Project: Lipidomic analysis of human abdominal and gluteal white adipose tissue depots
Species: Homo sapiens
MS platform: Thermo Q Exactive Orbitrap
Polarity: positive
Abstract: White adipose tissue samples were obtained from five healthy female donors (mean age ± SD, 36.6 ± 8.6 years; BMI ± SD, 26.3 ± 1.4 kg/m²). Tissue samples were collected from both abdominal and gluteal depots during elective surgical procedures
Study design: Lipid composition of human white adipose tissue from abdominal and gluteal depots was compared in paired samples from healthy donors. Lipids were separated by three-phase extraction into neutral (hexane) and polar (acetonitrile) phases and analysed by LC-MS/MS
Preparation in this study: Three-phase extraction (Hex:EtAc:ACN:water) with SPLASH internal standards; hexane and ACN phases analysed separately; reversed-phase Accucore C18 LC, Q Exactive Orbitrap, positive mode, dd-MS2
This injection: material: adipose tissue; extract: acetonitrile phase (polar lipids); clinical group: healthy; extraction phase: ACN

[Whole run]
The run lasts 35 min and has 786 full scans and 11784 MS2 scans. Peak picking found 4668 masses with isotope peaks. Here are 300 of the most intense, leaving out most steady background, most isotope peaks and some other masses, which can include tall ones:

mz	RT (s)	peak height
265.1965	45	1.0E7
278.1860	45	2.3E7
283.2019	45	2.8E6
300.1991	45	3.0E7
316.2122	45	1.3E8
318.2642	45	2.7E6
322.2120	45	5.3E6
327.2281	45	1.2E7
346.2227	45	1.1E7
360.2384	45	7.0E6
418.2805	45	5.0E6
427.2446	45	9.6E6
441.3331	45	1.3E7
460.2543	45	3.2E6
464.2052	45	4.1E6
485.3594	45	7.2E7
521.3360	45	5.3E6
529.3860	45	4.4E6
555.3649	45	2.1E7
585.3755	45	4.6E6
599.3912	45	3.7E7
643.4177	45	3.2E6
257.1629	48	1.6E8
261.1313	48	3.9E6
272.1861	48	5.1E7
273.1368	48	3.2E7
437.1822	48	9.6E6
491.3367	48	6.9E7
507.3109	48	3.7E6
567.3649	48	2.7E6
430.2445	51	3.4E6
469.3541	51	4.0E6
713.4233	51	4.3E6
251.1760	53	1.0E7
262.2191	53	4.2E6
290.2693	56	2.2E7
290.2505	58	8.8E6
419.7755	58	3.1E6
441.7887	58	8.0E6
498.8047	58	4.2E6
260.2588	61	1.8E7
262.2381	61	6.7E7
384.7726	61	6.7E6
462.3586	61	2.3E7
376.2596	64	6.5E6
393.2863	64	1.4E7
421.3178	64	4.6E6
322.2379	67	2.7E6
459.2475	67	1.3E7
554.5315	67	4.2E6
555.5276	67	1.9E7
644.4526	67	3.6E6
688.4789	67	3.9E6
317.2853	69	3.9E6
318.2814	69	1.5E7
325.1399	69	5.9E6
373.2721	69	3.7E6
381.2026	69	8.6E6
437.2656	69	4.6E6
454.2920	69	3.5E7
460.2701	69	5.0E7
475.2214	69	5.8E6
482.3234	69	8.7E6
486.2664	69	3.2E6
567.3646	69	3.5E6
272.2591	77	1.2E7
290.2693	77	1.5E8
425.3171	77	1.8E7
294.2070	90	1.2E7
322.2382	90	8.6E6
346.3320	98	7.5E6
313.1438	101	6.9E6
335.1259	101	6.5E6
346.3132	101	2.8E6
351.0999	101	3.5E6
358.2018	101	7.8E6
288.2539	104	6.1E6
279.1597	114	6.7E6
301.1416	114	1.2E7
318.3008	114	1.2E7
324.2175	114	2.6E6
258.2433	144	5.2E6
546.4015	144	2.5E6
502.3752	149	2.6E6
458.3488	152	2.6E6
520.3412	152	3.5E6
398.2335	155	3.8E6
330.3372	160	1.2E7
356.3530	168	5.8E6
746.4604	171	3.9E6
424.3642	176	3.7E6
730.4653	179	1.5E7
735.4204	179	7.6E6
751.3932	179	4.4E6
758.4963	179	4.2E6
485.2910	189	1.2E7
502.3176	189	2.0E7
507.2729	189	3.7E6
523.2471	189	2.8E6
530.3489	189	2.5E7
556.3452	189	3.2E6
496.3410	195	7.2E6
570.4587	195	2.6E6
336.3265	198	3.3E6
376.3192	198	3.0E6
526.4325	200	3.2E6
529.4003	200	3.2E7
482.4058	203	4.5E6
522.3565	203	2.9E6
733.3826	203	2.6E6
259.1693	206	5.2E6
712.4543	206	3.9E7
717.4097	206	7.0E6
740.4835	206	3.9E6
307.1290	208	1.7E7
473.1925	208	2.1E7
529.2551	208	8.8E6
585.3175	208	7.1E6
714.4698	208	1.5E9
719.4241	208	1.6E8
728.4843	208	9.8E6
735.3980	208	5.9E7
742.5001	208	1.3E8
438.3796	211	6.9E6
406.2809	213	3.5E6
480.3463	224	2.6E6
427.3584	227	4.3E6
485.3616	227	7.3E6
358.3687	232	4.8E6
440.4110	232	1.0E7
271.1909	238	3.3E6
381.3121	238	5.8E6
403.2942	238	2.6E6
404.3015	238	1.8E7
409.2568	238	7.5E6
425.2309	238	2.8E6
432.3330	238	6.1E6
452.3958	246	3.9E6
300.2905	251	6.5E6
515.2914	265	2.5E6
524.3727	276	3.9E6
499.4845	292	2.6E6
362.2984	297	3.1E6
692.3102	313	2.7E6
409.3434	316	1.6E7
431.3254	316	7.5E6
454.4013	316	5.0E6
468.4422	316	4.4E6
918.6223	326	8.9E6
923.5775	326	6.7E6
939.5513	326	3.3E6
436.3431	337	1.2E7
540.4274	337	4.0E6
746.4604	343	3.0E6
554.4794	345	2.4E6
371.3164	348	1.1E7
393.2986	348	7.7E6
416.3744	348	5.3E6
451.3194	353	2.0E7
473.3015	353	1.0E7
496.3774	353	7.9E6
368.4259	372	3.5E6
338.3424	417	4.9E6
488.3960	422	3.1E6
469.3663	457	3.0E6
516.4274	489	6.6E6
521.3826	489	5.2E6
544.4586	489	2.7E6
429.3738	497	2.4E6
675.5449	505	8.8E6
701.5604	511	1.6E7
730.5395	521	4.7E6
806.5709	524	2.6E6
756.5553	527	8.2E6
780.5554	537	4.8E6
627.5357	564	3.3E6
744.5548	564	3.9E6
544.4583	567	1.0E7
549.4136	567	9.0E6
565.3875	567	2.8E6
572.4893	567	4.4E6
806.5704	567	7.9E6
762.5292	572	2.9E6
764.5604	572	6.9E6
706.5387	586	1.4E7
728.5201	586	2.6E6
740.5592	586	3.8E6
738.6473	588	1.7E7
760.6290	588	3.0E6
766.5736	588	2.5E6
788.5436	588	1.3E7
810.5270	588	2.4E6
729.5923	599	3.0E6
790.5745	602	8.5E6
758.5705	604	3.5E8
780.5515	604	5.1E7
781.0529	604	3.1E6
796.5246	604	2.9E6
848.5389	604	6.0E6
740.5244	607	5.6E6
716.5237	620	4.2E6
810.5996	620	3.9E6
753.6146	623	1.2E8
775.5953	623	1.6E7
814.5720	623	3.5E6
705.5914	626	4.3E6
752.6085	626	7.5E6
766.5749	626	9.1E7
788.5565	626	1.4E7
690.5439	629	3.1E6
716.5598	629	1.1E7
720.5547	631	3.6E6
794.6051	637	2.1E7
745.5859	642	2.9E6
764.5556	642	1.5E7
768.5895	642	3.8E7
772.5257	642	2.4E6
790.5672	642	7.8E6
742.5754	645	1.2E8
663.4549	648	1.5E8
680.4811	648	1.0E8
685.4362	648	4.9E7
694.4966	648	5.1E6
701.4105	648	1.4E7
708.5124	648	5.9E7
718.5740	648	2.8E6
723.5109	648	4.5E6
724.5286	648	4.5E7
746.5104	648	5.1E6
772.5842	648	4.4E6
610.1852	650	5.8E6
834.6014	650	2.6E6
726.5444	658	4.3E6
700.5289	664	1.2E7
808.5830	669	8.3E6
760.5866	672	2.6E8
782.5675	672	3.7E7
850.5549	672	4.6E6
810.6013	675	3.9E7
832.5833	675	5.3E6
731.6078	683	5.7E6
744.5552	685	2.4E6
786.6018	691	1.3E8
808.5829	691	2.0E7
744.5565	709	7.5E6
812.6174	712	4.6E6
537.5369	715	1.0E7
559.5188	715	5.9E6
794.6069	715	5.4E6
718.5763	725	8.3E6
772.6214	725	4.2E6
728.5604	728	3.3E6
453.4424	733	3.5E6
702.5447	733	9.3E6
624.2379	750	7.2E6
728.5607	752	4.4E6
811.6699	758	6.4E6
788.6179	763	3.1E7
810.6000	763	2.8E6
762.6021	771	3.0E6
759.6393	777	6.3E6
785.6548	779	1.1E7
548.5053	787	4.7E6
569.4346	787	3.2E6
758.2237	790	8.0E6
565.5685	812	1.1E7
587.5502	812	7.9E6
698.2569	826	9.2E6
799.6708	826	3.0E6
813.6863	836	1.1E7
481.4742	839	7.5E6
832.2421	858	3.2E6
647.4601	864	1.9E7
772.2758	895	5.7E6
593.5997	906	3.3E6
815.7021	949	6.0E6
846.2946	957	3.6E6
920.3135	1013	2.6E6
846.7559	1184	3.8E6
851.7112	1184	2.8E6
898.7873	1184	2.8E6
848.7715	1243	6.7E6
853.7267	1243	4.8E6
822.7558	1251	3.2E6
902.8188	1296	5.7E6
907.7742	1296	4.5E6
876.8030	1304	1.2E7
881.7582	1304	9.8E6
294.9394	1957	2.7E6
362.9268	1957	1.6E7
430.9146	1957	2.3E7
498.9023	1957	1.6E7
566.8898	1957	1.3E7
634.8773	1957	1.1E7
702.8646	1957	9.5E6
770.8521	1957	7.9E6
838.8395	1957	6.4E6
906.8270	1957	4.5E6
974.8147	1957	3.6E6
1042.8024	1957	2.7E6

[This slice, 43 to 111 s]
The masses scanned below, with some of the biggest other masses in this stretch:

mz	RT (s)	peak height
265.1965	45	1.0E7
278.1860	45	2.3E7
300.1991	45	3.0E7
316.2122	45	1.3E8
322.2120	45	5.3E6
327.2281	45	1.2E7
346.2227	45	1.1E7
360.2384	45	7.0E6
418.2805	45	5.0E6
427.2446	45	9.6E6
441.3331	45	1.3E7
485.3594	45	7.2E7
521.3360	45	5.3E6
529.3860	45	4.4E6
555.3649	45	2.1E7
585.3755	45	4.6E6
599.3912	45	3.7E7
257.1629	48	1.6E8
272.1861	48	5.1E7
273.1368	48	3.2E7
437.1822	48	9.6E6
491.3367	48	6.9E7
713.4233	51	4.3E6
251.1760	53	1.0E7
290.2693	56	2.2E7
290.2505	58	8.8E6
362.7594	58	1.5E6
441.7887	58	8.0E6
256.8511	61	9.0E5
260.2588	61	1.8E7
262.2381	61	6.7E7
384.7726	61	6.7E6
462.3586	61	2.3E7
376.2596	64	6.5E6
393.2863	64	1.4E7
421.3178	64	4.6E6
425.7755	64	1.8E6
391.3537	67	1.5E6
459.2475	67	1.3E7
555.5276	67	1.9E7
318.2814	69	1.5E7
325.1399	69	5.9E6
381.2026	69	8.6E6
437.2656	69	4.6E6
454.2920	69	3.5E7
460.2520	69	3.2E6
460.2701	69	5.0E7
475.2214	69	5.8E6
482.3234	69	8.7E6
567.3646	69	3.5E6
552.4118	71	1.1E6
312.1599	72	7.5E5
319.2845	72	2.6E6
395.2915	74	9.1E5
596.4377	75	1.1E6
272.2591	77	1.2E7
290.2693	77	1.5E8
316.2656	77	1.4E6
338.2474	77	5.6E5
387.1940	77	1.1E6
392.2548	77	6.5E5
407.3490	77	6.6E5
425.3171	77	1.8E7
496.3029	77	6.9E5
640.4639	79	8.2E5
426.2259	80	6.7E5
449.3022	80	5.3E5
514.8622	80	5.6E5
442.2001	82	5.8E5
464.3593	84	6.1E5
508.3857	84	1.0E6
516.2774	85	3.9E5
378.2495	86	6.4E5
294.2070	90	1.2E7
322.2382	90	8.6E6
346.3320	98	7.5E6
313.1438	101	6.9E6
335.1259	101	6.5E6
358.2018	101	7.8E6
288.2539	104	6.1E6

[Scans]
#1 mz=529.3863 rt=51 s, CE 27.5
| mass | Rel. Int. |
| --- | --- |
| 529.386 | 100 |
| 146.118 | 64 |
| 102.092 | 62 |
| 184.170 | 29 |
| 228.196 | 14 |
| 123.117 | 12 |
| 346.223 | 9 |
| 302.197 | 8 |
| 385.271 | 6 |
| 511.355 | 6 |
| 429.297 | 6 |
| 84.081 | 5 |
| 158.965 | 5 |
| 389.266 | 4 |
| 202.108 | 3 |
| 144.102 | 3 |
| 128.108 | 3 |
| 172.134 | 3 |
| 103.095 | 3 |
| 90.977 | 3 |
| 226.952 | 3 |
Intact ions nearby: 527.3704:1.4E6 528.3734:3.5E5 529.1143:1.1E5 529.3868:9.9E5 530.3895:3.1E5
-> Ion C28H53N2O7+, likely [M+H]+ of C28H52N2O7; structure open.
Peak formulas, by exact mass: m/z 84.081 C5H10N+; m/z 102.092 C5H12NO+; m/z 123.117 C9H15+; m/z 128.108 C7H14NO+; m/z 144.102 C7H14NO2+; m/z 146.118 C7H16NO2+; m/z 172.134 C9H18NO2+; m/z 184.170 C11H22NO+; m/z 202.108 C9H16NO4+; m/z 228.196 C13H26NO2+; m/z 302.197 C15H28NO5+; m/z 346.223 C17H32NO6+ (loss of C11H21NO); m/z 385.271 C20H37N2O5+ (loss of C8H16O2); m/z 389.266 C19H37N2O6+ (loss of C9H16O); m/z 429.297 C22H41N2O6+ (loss of C6H12O); m/z 529.386 C28H53N2O7+ (precursor)

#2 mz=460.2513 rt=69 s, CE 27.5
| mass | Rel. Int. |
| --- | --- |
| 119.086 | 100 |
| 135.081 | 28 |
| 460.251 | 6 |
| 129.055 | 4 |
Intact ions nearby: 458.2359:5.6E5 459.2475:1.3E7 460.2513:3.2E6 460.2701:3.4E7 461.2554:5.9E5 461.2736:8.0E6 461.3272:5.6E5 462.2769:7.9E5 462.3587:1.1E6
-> Ion C23H36N2NaO6+, likely [M+Na]+ of C23H36N2O6; structure open. The selected precursor is its M+1 isotope peak. The spectrum may be mixed.

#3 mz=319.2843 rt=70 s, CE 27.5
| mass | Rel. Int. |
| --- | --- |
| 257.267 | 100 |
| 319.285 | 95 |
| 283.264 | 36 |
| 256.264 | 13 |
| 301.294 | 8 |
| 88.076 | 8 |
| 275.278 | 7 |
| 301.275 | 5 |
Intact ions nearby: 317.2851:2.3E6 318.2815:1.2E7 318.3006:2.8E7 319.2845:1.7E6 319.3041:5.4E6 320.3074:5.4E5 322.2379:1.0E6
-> Neutral losses: 2 H2O to 283.264. By mass alone: 88.076 C4H10NO+. The spectrum may be mixed.

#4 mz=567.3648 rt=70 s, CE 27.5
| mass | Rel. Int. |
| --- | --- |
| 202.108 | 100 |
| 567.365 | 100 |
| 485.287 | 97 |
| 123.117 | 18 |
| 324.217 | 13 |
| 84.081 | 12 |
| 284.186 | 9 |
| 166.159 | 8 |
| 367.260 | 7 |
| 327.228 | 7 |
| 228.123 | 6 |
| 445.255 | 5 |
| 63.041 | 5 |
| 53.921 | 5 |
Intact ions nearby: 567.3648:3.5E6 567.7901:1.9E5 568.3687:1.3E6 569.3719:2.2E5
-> Ion C30H51N2O8+, likely [M+H]+ of C30H50N2O8; structure open.
Peak formulas, by exact mass: m/z 84.081 C5H10N+; m/z 123.117 C9H15+; m/z 166.159 C11H20N+; m/z 202.108 C9H16NO4+; m/z 228.123 C11H18NO4+; m/z 284.186 C15H26NO4+; m/z 324.217 C18H30NO4+; m/z 327.228 C17H31N2O4+; m/z 367.260 C20H35N2O4+; m/z 445.255 C21H37N2O8+ (loss of C9H14); m/z 485.287 C24H41N2O8+ (loss of C6H10); m/z 567.365 C30H51N2O8+ (precursor)

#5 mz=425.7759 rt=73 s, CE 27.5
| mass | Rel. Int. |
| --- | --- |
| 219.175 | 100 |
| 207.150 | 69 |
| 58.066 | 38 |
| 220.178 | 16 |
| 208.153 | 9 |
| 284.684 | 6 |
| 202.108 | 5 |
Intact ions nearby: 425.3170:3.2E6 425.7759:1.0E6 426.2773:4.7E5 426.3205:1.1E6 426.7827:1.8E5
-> Likely multiply charged ion. Another ion of the same compound would help confirm this. The spectrum may be mixed.

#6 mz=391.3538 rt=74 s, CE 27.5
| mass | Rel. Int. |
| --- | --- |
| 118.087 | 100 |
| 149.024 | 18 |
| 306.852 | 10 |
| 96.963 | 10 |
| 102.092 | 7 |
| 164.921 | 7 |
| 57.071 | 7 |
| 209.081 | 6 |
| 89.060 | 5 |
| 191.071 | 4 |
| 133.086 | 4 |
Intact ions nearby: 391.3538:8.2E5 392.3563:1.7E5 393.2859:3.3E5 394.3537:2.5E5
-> By mass alone: 118.087 C5H12NO2+, 102.092 C5H12NO+. Ranked ion formulas (unconfirmed): C21H47N2O4+, score 0.24.

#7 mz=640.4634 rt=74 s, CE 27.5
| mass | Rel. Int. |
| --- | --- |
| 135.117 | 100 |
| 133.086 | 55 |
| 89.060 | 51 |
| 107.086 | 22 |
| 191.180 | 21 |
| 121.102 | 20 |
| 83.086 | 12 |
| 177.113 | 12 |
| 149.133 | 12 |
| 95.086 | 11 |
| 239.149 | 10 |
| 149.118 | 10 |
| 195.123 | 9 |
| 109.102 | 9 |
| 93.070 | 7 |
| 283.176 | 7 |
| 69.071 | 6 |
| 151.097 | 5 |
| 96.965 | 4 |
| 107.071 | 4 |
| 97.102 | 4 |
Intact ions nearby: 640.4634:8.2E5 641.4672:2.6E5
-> Ion formula probably C32H66NO11+. The call may need more than this one scan.
Peak formulas, by exact mass: m/z 69.071 C5H9+; m/z 83.086 C6H11+; m/z 89.060 C4H9O2+; m/z 93.070 C7H9+; m/z 95.086 C7H11+; m/z 97.102 C7H13+; m/z 107.071 C4H11O3+; m/z 107.086 C8H11+; m/z 109.102 C8H13+; m/z 121.102 C9H13+; m/z 133.086 C6H13O3+; m/z 135.117 C10H15+; m/z 149.118 C7H17O3+; m/z 149.133 C11H17+; m/z 151.097 C6H15O4+; m/z 177.113 C8H17O4+; m/z 191.180 C14H23+; m/z 195.123 C8H19O5+; m/z 239.149 C10H23O6+; m/z 283.176 C12H27O7+

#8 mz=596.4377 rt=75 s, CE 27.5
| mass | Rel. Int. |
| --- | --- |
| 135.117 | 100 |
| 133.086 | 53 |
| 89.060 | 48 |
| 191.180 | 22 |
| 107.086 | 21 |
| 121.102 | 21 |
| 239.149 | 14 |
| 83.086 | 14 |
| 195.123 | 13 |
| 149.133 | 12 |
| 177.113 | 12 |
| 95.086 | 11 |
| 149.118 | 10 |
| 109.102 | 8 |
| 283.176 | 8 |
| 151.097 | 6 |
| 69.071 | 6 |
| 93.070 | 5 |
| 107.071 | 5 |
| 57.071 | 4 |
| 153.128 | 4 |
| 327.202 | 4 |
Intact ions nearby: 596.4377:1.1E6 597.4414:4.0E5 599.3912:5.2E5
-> Ion formula probably C30H62NO10+.
Peak formulas, by exact mass: m/z 57.071 C4H9+; m/z 69.071 C5H9+; m/z 83.086 C6H11+; m/z 89.060 C4H9O2+; m/z 93.070 C7H9+; m/z 95.086 C7H11+; m/z 107.071 C4H11O3+; m/z 107.086 C8H11+; m/z 109.102 C8H13+; m/z 121.102 C9H13+; m/z 133.086 C6H13O3+; m/z 135.117 C10H15+; m/z 149.118 C7H17O3+; m/z 149.133 C11H17+; m/z 151.097 C6H15O4+; m/z 153.128 C10H17O+; m/z 177.113 C8H17O4+; m/z 191.180 C14H23+; m/z 195.123 C8H19O5+; m/z 239.149 C10H23O6+; m/z 283.176 C12H27O7+; m/z 327.202 C14H31O8+

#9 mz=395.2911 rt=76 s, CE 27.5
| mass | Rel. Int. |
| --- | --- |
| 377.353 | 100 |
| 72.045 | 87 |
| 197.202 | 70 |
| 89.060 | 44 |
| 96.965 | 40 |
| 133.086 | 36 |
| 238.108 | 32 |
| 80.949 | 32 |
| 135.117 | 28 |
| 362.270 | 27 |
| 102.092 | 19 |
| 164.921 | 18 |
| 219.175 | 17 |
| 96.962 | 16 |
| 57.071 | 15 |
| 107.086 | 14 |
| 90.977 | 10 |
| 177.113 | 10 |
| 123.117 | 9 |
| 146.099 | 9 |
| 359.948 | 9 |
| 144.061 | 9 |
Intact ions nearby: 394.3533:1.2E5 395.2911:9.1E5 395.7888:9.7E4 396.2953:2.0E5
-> Likely multiply charged ion. Another ion of the same compound would help confirm this.

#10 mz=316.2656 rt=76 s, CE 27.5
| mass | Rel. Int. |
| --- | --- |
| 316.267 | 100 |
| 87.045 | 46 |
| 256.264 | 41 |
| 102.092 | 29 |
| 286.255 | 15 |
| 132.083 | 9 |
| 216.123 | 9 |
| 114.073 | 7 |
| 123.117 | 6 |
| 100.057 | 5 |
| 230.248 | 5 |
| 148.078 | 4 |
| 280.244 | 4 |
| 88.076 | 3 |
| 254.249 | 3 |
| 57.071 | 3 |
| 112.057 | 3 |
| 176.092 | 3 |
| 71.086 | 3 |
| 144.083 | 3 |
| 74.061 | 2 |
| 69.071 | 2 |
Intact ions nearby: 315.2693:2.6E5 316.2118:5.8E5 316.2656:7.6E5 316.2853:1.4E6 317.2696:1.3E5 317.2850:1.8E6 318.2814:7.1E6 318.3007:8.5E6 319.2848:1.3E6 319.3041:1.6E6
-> Neutral losses: CH2O to 286.255. By mass alone: 123.117 C9H15+, 102.092 C5H12NO+, 88.076 C4H10NO+, 87.045 C4H7O2+. The spectrum may be mixed.

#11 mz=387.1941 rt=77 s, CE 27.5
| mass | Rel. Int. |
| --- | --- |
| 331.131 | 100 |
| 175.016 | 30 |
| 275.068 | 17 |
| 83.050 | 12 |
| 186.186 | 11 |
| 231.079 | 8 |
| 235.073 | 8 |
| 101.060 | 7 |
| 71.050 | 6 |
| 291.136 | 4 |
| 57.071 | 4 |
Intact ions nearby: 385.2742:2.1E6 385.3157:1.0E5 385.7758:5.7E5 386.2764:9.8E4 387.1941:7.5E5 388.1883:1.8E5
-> Ion formula probably C21H27N2O5+.

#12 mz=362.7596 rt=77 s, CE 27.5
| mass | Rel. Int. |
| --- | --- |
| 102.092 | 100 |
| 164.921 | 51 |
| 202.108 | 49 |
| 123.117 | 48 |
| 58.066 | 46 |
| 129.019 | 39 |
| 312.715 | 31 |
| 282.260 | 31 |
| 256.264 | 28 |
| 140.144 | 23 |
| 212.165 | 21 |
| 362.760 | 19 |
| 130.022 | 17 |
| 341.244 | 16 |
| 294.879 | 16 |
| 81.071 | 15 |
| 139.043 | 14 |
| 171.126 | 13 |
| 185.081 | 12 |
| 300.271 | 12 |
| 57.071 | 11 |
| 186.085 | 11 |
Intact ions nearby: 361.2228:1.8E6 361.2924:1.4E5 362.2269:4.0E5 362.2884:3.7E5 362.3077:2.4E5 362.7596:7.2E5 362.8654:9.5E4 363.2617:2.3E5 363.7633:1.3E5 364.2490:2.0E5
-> By mass alone: 140.144 C9H18N+, 129.019 C5H5O4+, 123.117 C9H15+, 102.092 C5H12NO+.

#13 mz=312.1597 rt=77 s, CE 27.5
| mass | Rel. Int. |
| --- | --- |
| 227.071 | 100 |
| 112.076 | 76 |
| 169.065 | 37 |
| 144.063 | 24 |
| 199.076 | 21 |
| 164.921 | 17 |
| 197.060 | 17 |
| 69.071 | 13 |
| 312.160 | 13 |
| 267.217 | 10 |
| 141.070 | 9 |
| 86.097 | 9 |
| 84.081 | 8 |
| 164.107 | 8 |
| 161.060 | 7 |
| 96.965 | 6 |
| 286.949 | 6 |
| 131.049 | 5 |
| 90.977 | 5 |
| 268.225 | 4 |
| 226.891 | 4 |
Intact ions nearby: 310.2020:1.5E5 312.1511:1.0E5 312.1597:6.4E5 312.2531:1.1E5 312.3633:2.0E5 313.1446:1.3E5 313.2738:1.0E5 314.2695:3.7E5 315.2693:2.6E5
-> Tentatively Piperettine, O=C(C=CC=CC=Cc1ccc2c(c1)OCO2)N1CCCCC1 (C19H21NO3, [M+H]+). Likely class: Benzodioxoles.
Ranked candidates for C19H21NO3 [M+H]+: Piperettine, O=C(C=CC=CC=Cc1ccc2c(c1)OCO2)N1CCCCC1 0.69; other 0.31
Peak formulas, by exact mass: m/z 69.071 C5H9+; m/z 84.081 C5H10N+; m/z 86.097 C5H12N+; m/z 112.076 C6H10NO+; m/z 131.049 C9H7O+ (loss of C10H15NO2); m/z 141.070 C11H9+ (loss of C8H13NO3); m/z 161.060 C10H9O2+ (loss of C9H13NO); m/z 164.107 C10H14NO+ (loss of C9H8O2); m/z 169.065 C12H9O+ (loss of C7H13NO2); m/z 197.060 C13H9O2+ (loss of C6H13NO); m/z 199.076 C13H11O2+ (loss of C6H11NO); m/z 227.071 C14H11O3+ (loss of C5H11N); m/z 312.160 C19H22NO3+ (precursor)

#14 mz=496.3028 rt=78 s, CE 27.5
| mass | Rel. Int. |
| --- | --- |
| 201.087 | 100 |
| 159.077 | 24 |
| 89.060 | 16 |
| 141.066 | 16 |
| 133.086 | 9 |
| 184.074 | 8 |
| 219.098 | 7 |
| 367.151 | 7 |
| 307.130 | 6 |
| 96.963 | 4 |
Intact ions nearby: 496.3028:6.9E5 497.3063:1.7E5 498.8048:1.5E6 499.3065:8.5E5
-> Ranked ion formulas (unconfirmed): C25H42N3O7+, score 0.64. If right, neutral C25H41N3O7, [M+H]+. Under C25H42N3O7+: fragments: 367.151 C17H23N2O7+, 307.130 C15H19N2O5+, 219.098 C8H15N2O5+, 201.087 C8H13N2O4+, 159.077 C6H11N2O3+, 141.066 C6H9N2O2+.

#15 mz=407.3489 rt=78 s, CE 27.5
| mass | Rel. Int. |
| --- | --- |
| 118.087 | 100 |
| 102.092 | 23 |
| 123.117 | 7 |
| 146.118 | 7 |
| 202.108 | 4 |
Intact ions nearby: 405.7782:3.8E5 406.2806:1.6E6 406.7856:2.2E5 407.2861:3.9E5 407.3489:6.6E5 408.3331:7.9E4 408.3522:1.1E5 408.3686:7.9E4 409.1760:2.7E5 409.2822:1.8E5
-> By mass alone: 146.118 C7H16NO2+, 123.117 C9H15+, 118.087 C5H12NO2+, 102.092 C5H12NO+. Ranked ion formulas (unconfirmed): C21H47N2O5+, score 0.25.

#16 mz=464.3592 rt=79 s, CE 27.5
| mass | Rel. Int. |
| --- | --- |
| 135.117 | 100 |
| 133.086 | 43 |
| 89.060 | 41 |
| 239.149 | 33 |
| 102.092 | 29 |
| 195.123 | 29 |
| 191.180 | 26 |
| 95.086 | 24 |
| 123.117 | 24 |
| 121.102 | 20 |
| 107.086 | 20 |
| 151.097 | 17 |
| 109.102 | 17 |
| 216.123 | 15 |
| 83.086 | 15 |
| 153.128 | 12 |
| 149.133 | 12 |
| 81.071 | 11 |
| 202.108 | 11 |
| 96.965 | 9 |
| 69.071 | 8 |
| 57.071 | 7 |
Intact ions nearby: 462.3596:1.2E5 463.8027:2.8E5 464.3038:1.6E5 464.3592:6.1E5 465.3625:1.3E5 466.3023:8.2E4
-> Ion formula probably C24H50NO7+. The call may need more than this one scan.
Peak formulas, by exact mass: m/z 57.071 C4H9+; m/z 69.071 C5H9+; m/z 81.071 C6H9+; m/z 83.086 C6H11+; m/z 95.086 C7H11+; m/z 107.086 C8H11+; m/z 109.102 C8H13+; m/z 121.102 C9H13+; m/z 123.117 C9H15+; m/z 135.117 C10H15+; m/z 149.133 C11H17+; m/z 151.097 C6H15O4+; m/z 153.128 C10H17O+; m/z 191.180 C14H23+; m/z 195.123 C8H19O5+; m/z 202.108 C9H16NO4+; m/z 216.123 C10H18NO4+; m/z 239.149 C10H23O6+

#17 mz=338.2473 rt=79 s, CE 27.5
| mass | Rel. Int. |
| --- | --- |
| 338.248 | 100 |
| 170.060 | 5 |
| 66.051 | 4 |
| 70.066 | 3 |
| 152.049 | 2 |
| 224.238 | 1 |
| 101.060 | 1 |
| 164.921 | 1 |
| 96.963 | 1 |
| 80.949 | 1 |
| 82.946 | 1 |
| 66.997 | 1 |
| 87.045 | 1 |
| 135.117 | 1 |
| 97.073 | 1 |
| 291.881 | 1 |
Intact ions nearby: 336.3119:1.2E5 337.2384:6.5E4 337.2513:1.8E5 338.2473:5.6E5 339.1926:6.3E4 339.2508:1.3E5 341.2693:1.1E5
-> By mass alone: 135.117 C10H15+, 101.060 C5H9O2+, 87.045 C4H7O2+.

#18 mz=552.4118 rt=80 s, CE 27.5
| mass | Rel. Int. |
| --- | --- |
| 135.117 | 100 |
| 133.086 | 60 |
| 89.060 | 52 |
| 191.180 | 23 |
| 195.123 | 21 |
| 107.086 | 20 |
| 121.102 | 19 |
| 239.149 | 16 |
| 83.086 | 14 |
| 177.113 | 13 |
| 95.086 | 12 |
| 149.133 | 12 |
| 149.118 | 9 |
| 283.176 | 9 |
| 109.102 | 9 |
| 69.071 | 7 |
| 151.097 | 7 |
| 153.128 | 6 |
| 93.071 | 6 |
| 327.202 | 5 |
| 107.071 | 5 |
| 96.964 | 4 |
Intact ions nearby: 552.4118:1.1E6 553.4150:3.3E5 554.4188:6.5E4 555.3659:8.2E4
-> Ion formula probably C28H58NO9+.
Peak formulas, by exact mass: m/z 69.071 C5H9+; m/z 83.086 C6H11+; m/z 89.060 C4H9O2+; m/z 93.071 C7H9+; m/z 95.086 C7H11+; m/z 107.071 C4H11O3+; m/z 107.086 C8H11+; m/z 109.102 C8H13+; m/z 121.102 C9H13+; m/z 133.086 C6H13O3+; m/z 135.117 C10H15+; m/z 149.118 C7H17O3+; m/z 149.133 C11H17+; m/z 151.097 C6H15O4+; m/z 153.128 C10H17O+; m/z 177.113 C8H17O4+; m/z 191.180 C14H23+; m/z 195.123 C8H19O5+; m/z 239.149 C10H23O6+; m/z 283.176 C12H27O7+; m/z 327.202 C14H31O8+

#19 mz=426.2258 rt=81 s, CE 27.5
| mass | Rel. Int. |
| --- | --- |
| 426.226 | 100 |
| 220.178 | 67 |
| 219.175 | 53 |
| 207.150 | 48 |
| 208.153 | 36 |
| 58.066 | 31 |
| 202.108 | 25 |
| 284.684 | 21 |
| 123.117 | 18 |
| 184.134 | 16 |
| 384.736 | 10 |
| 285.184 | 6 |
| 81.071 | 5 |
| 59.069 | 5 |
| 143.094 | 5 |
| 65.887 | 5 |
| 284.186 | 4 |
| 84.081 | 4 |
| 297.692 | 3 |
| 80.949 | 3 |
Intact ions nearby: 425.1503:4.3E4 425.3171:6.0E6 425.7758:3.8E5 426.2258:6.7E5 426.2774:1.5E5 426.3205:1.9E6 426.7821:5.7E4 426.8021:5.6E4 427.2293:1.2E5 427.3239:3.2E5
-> Ion formula C23H33NNaO5+; adduct and structure open. Another ion of the same compound would help confirm this. The spectrum may be mixed.

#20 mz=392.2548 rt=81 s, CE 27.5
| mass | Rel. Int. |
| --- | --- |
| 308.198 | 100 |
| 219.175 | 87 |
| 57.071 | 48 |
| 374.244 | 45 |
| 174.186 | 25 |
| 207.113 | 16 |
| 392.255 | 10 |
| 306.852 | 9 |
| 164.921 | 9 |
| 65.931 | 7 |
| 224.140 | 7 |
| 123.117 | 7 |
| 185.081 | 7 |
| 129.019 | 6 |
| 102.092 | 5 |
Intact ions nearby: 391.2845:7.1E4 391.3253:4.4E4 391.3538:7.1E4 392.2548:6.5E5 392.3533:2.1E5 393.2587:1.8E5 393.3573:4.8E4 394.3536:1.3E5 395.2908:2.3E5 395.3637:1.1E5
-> Ion C21H34N3O4+, likely [M+H]+ of C21H33N3O4; structure open. This scan alone may not settle the call.
Ranked candidates for C21H33N3O4 [M+H]+: CC(C)(C)C(=O)Nc1cc(NC(=O)C(C)(C)C)c(O)c(NC(=O)C(C)(C)C)c1 (in silico) 0.12; other 0.88
Peak formulas, by exact mass: m/z 57.071 C4H9+; m/z 102.092 C5H12NO+; m/z 123.117 C9H15+; m/z 129.019 C5H5O4+; m/z 174.186 C10H24NO+; m/z 185.081 C9H13O4+; m/z 207.113 C11H15N2O2+ (loss of C10H19NO2); m/z 219.175 C15H23O+ (loss of C6H11N3O3); m/z 224.140 C11H18N3O2+ (loss of C10H16O2); m/z 308.198 C16H26N3O3+ (loss of C5H8O); m/z 374.244 C21H32N3O3+ (loss of H2O); m/z 392.255 C21H34N3O4+ (precursor)

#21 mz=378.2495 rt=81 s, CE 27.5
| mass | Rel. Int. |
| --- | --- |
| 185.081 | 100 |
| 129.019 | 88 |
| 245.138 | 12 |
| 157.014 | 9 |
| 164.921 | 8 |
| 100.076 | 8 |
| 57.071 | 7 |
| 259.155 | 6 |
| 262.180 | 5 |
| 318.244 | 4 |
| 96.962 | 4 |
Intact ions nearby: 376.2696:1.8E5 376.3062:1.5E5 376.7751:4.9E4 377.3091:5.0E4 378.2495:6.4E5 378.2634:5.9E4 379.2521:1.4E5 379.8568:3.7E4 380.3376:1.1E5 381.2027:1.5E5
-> Likely Tributyl citrate, CCCCOC(=O)CC(O)(CC(=O)OCCCC)C(=O)OCCCC (C18H32O7, [M+NH4]+). Likely class: Carboxylic acids and derivatives.
Ranked candidates for C18H32O7 [M+NH4]+: Tributyl citrate, CCCCOC(=O)CC(O)(CC(=O)OCCCC)C(=O)OCCCC 0.72; tris(2-methylpropyl) 2-hydroxypropane-1,2,3-tricarboxylate, CC(C)COC(=O)CC(O)(CC(=O)OCC(C)C)C(=O)OCC(C)C 0.05; dibutyl 2-(1-butylperoxyethenyl)-2-hydroxybutanedioate, C=C(OOCCCC)C(O)(CC(=O)OCCCC)C(=O)OCCCC 0.03; other 0.20
Peak formulas, by exact mass: m/z 57.071 C4H9+ from *CCCC; m/z 129.019 C5H5O4+; m/z 157.014 C6H5O5+; m/z 185.081 C9H13O4+; m/z 245.138 C12H21O5+ from *C(O)(CC(=O)OCCCC)C(=O)OCCCC; m/z 259.155 C13H23O5+ (loss of C5H13NO2); m/z 262.180 C16H24NO2+

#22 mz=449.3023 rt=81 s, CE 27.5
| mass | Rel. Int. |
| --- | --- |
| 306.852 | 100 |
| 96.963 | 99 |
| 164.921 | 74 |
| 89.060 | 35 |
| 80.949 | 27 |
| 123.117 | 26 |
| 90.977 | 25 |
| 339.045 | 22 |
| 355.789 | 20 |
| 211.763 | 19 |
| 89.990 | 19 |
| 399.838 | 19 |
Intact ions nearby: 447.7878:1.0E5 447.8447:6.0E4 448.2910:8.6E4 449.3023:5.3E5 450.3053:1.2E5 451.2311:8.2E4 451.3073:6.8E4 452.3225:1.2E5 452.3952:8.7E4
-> Ion formula probably C28H42NaO3+. Another ion of the same compound would help confirm this. Much of the strong signal is not assigned to this ion.

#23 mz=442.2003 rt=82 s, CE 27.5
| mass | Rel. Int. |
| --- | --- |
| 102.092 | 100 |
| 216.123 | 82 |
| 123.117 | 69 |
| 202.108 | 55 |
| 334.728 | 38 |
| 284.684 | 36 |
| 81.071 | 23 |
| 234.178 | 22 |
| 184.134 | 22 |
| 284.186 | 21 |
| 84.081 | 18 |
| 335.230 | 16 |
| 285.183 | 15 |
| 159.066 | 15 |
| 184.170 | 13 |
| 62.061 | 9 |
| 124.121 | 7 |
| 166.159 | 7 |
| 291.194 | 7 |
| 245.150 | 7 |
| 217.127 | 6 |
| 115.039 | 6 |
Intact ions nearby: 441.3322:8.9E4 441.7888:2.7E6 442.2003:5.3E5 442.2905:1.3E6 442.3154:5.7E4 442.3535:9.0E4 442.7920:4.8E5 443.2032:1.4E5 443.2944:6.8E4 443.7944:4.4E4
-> Ion C23H33KNO5+, likely [M+K]+ of C23H33NO5; structure open. Another ion of the same compound would help confirm this. The spectrum may be mixed.
Peak formulas, by exact mass: m/z 62.061 C2H8NO+; m/z 81.071 C6H9+; m/z 84.081 C5H10N+; m/z 102.092 C5H12NO+; m/z 115.039 C5H7O3+; m/z 123.117 C9H15+; m/z 159.066 C7H11O4+; m/z 166.159 C11H20N+; m/z 184.134 C10H18NO2+; m/z 184.170 C11H22NO+; m/z 202.108 C9H16NO4+; m/z 216.123 C10H18NO4+; m/z 284.186 C15H26NO4+ (loss of C8H7KO)

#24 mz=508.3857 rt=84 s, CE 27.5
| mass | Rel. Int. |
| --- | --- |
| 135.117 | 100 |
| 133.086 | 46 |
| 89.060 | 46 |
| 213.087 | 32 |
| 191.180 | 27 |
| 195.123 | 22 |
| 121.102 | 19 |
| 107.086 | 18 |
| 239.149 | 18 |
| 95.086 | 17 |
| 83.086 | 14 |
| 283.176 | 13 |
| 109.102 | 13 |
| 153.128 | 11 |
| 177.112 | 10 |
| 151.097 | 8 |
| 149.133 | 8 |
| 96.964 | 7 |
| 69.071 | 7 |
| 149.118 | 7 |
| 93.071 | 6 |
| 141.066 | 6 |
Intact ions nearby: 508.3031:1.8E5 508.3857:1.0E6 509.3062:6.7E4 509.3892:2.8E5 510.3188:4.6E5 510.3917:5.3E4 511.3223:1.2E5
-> Ion C26H54NO8+, likely [M+NH4]+ of C26H50O8; structure open.
Peak formulas, by exact mass: m/z 69.071 C5H9+; m/z 83.086 C6H11+; m/z 89.060 C4H9O2+; m/z 93.071 C7H9+; m/z 95.086 C7H11+; m/z 107.086 C8H11+; m/z 109.102 C8H13+; m/z 121.102 C9H13+; m/z 133.086 C6H13O3+; m/z 135.117 C10H15+; m/z 149.118 C7H17O3+; m/z 149.133 C11H17+; m/z 151.097 C6H15O4+; m/z 153.128 C10H17O+; m/z 177.112 C8H17O4+; m/z 191.180 C14H23+; m/z 195.123 C8H19O5+; m/z 239.149 C10H23O6+; m/z 283.176 C12H27O7+

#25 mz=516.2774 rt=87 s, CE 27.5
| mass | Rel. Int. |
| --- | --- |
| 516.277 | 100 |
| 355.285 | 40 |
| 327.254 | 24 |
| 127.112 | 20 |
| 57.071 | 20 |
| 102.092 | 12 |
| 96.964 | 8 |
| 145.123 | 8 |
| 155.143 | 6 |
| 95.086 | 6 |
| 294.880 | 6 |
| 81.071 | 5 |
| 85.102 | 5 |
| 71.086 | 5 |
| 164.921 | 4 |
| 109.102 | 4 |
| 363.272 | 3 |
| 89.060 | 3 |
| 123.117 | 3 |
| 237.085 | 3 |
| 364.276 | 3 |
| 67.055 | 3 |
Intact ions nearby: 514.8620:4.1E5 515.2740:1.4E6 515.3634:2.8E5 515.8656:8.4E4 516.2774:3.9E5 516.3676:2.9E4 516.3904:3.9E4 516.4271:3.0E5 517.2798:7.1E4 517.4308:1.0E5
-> By mass alone: 155.143 C10H19O+, 145.123 C8H17O2+, 127.112 C8H15O+, 123.117 C9H15+, 109.102 C8H13+, 102.092 C5H12NO+, 95.086 C7H11+, 85.102 C6H13+, 81.071 C6H9+. Ranked ion formulas (unconfirmed): C20H42N3O12+, score 0.43. The spectrum may be mixed.

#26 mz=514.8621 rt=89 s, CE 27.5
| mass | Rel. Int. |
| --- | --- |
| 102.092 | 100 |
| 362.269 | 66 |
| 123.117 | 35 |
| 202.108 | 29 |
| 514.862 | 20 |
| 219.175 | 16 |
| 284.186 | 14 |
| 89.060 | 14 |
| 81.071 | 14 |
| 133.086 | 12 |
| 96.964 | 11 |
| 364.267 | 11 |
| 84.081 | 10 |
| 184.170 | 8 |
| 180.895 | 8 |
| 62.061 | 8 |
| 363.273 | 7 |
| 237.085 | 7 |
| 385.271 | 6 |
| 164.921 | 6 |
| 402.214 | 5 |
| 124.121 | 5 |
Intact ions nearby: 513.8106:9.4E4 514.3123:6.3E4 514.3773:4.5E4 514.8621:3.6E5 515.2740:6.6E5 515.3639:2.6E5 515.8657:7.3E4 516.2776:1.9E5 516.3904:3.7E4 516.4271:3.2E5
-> Likely multiply charged ion. Another ion of the same compound would help confirm this. The spectrum may be mixed.

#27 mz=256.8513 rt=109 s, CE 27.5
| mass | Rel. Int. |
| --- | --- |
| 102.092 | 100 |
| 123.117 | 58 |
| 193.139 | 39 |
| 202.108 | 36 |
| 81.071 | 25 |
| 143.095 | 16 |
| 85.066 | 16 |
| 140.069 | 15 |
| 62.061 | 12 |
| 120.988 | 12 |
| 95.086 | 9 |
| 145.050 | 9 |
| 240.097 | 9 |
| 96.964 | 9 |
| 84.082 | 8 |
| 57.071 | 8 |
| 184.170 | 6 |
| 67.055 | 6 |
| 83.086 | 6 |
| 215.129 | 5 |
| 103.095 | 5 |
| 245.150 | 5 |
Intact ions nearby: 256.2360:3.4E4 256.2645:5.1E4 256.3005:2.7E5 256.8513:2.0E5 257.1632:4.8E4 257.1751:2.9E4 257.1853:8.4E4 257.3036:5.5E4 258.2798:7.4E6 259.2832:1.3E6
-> No confident match or formula. The spectrum may be mixed.

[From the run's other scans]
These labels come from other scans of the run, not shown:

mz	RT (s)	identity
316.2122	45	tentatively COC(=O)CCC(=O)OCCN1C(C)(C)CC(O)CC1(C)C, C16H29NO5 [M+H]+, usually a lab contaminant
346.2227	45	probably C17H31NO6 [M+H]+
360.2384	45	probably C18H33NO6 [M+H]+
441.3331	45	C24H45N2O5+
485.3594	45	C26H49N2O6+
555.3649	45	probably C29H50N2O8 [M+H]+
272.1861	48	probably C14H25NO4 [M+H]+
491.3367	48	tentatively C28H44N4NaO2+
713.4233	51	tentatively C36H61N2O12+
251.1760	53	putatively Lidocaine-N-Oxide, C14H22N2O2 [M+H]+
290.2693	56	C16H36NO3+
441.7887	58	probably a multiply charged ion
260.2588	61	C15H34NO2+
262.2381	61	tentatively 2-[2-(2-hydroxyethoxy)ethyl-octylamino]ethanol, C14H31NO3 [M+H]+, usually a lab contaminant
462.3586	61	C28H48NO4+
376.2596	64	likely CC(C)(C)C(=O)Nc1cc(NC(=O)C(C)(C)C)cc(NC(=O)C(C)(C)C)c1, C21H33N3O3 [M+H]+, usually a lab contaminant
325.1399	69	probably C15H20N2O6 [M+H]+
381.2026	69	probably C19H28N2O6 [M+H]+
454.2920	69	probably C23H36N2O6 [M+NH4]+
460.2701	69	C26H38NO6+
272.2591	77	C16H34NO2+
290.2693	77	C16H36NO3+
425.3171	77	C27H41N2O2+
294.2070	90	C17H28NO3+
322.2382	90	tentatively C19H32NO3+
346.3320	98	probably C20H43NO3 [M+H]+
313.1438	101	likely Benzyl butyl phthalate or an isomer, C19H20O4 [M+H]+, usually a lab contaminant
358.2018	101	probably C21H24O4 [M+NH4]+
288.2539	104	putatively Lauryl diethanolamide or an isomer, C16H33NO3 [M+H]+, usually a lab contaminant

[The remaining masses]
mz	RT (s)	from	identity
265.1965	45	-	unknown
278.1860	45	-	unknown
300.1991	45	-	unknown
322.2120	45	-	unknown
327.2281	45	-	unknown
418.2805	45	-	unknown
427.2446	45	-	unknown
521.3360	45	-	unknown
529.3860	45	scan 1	probably C28H52N2O7 [M+H]+
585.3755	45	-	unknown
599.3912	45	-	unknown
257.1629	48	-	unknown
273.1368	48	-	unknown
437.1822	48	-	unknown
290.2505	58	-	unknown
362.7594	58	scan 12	unknown
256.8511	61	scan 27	unknown
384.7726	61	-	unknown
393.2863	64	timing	probably [M+NH4]+ of the molecule that gives 376.2596 (C21H33N3O3), usually a lab contaminant
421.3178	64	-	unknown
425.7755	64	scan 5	probably a multiply charged ion
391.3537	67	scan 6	unknown
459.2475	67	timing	probably [M+Na]+ of the molecule that gives 454.2920 (C23H36N2O6)
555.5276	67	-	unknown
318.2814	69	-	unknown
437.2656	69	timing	probably [M+H]+ of the molecule that gives 454.2920 (C23H36N2O6)
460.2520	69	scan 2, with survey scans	probably an isotope peak of 459.2475
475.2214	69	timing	probably [M+K]+ of the molecule that gives 454.2920 (C23H36N2O6)
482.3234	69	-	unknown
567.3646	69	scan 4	probably C30H50N2O8 [M+H]+
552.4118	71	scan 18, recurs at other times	tentatively C28H58NO9+ (perhaps background, or a peak's tail)
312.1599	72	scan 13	tentatively Piperettine, C19H21NO3 [M+H]+
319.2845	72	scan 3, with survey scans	probably an isotope peak of 317.2853
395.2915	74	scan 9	probably a multiply charged ion
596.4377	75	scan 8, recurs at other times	tentatively C30H62NO10+ (perhaps background, or a peak's tail)
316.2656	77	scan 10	unknown
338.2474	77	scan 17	unknown
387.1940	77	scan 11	tentatively C21H27N2O5+
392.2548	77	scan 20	probably C21H33N3O4 [M+H]+
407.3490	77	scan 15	unknown
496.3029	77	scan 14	unknown
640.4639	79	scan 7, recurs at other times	tentatively C32H66NO11+ (perhaps background, or a peak's tail)
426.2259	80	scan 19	probably C23H33NNaO5+ (the spectrum may be mixed)
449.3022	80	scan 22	tentatively C28H42NaO3+ (the spectrum may be mixed)
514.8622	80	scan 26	probably a multiply charged ion
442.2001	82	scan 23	probably C23H33NO5 [M+K]+ (the spectrum may be mixed)
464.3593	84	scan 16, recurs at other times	tentatively C24H50NO7+ (perhaps background, or a peak's tail)
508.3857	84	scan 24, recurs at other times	probably C26H50O8 [M+NH4]+ (perhaps background, or a peak's tail)
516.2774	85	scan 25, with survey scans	probably an isotope peak of 515.2740
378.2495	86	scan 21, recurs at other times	likely Tributyl citrate, C18H32O7 [M+NH4]+, usually a lab contaminant (perhaps background, or a peak's tail)
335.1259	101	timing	probably [M+Na]+ of the molecule that gives 313.1438 (likely Benzyl butyl phthalate or an isomer), usually a lab contaminant

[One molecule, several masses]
- At 64 s, 2 masses probably come from one molecule, likely CC(C)(C)C(=O)Nc1cc(NC(=O)C(C)(C)C)cc(NC(=O)C(C)(C)C)c1 (C21H33N3O3), usually a lab contaminant: 376.2596 [M+H]+ and 393.2863 [M+NH4]+.
- At 69 s, 4 masses probably come from one molecule, C23H36N2O6: 454.2920 [M+NH4]+, 437.2656 [M+H]+, 459.2475 [M+Na]+ and 475.2214 [M+K]+.
- At 101 s, 2 masses probably come from one molecule, likely Benzyl butyl phthalate or an isomer (C19H20O4), usually a lab contaminant: 313.1438 [M+H]+ and 335.1259 [M+Na]+.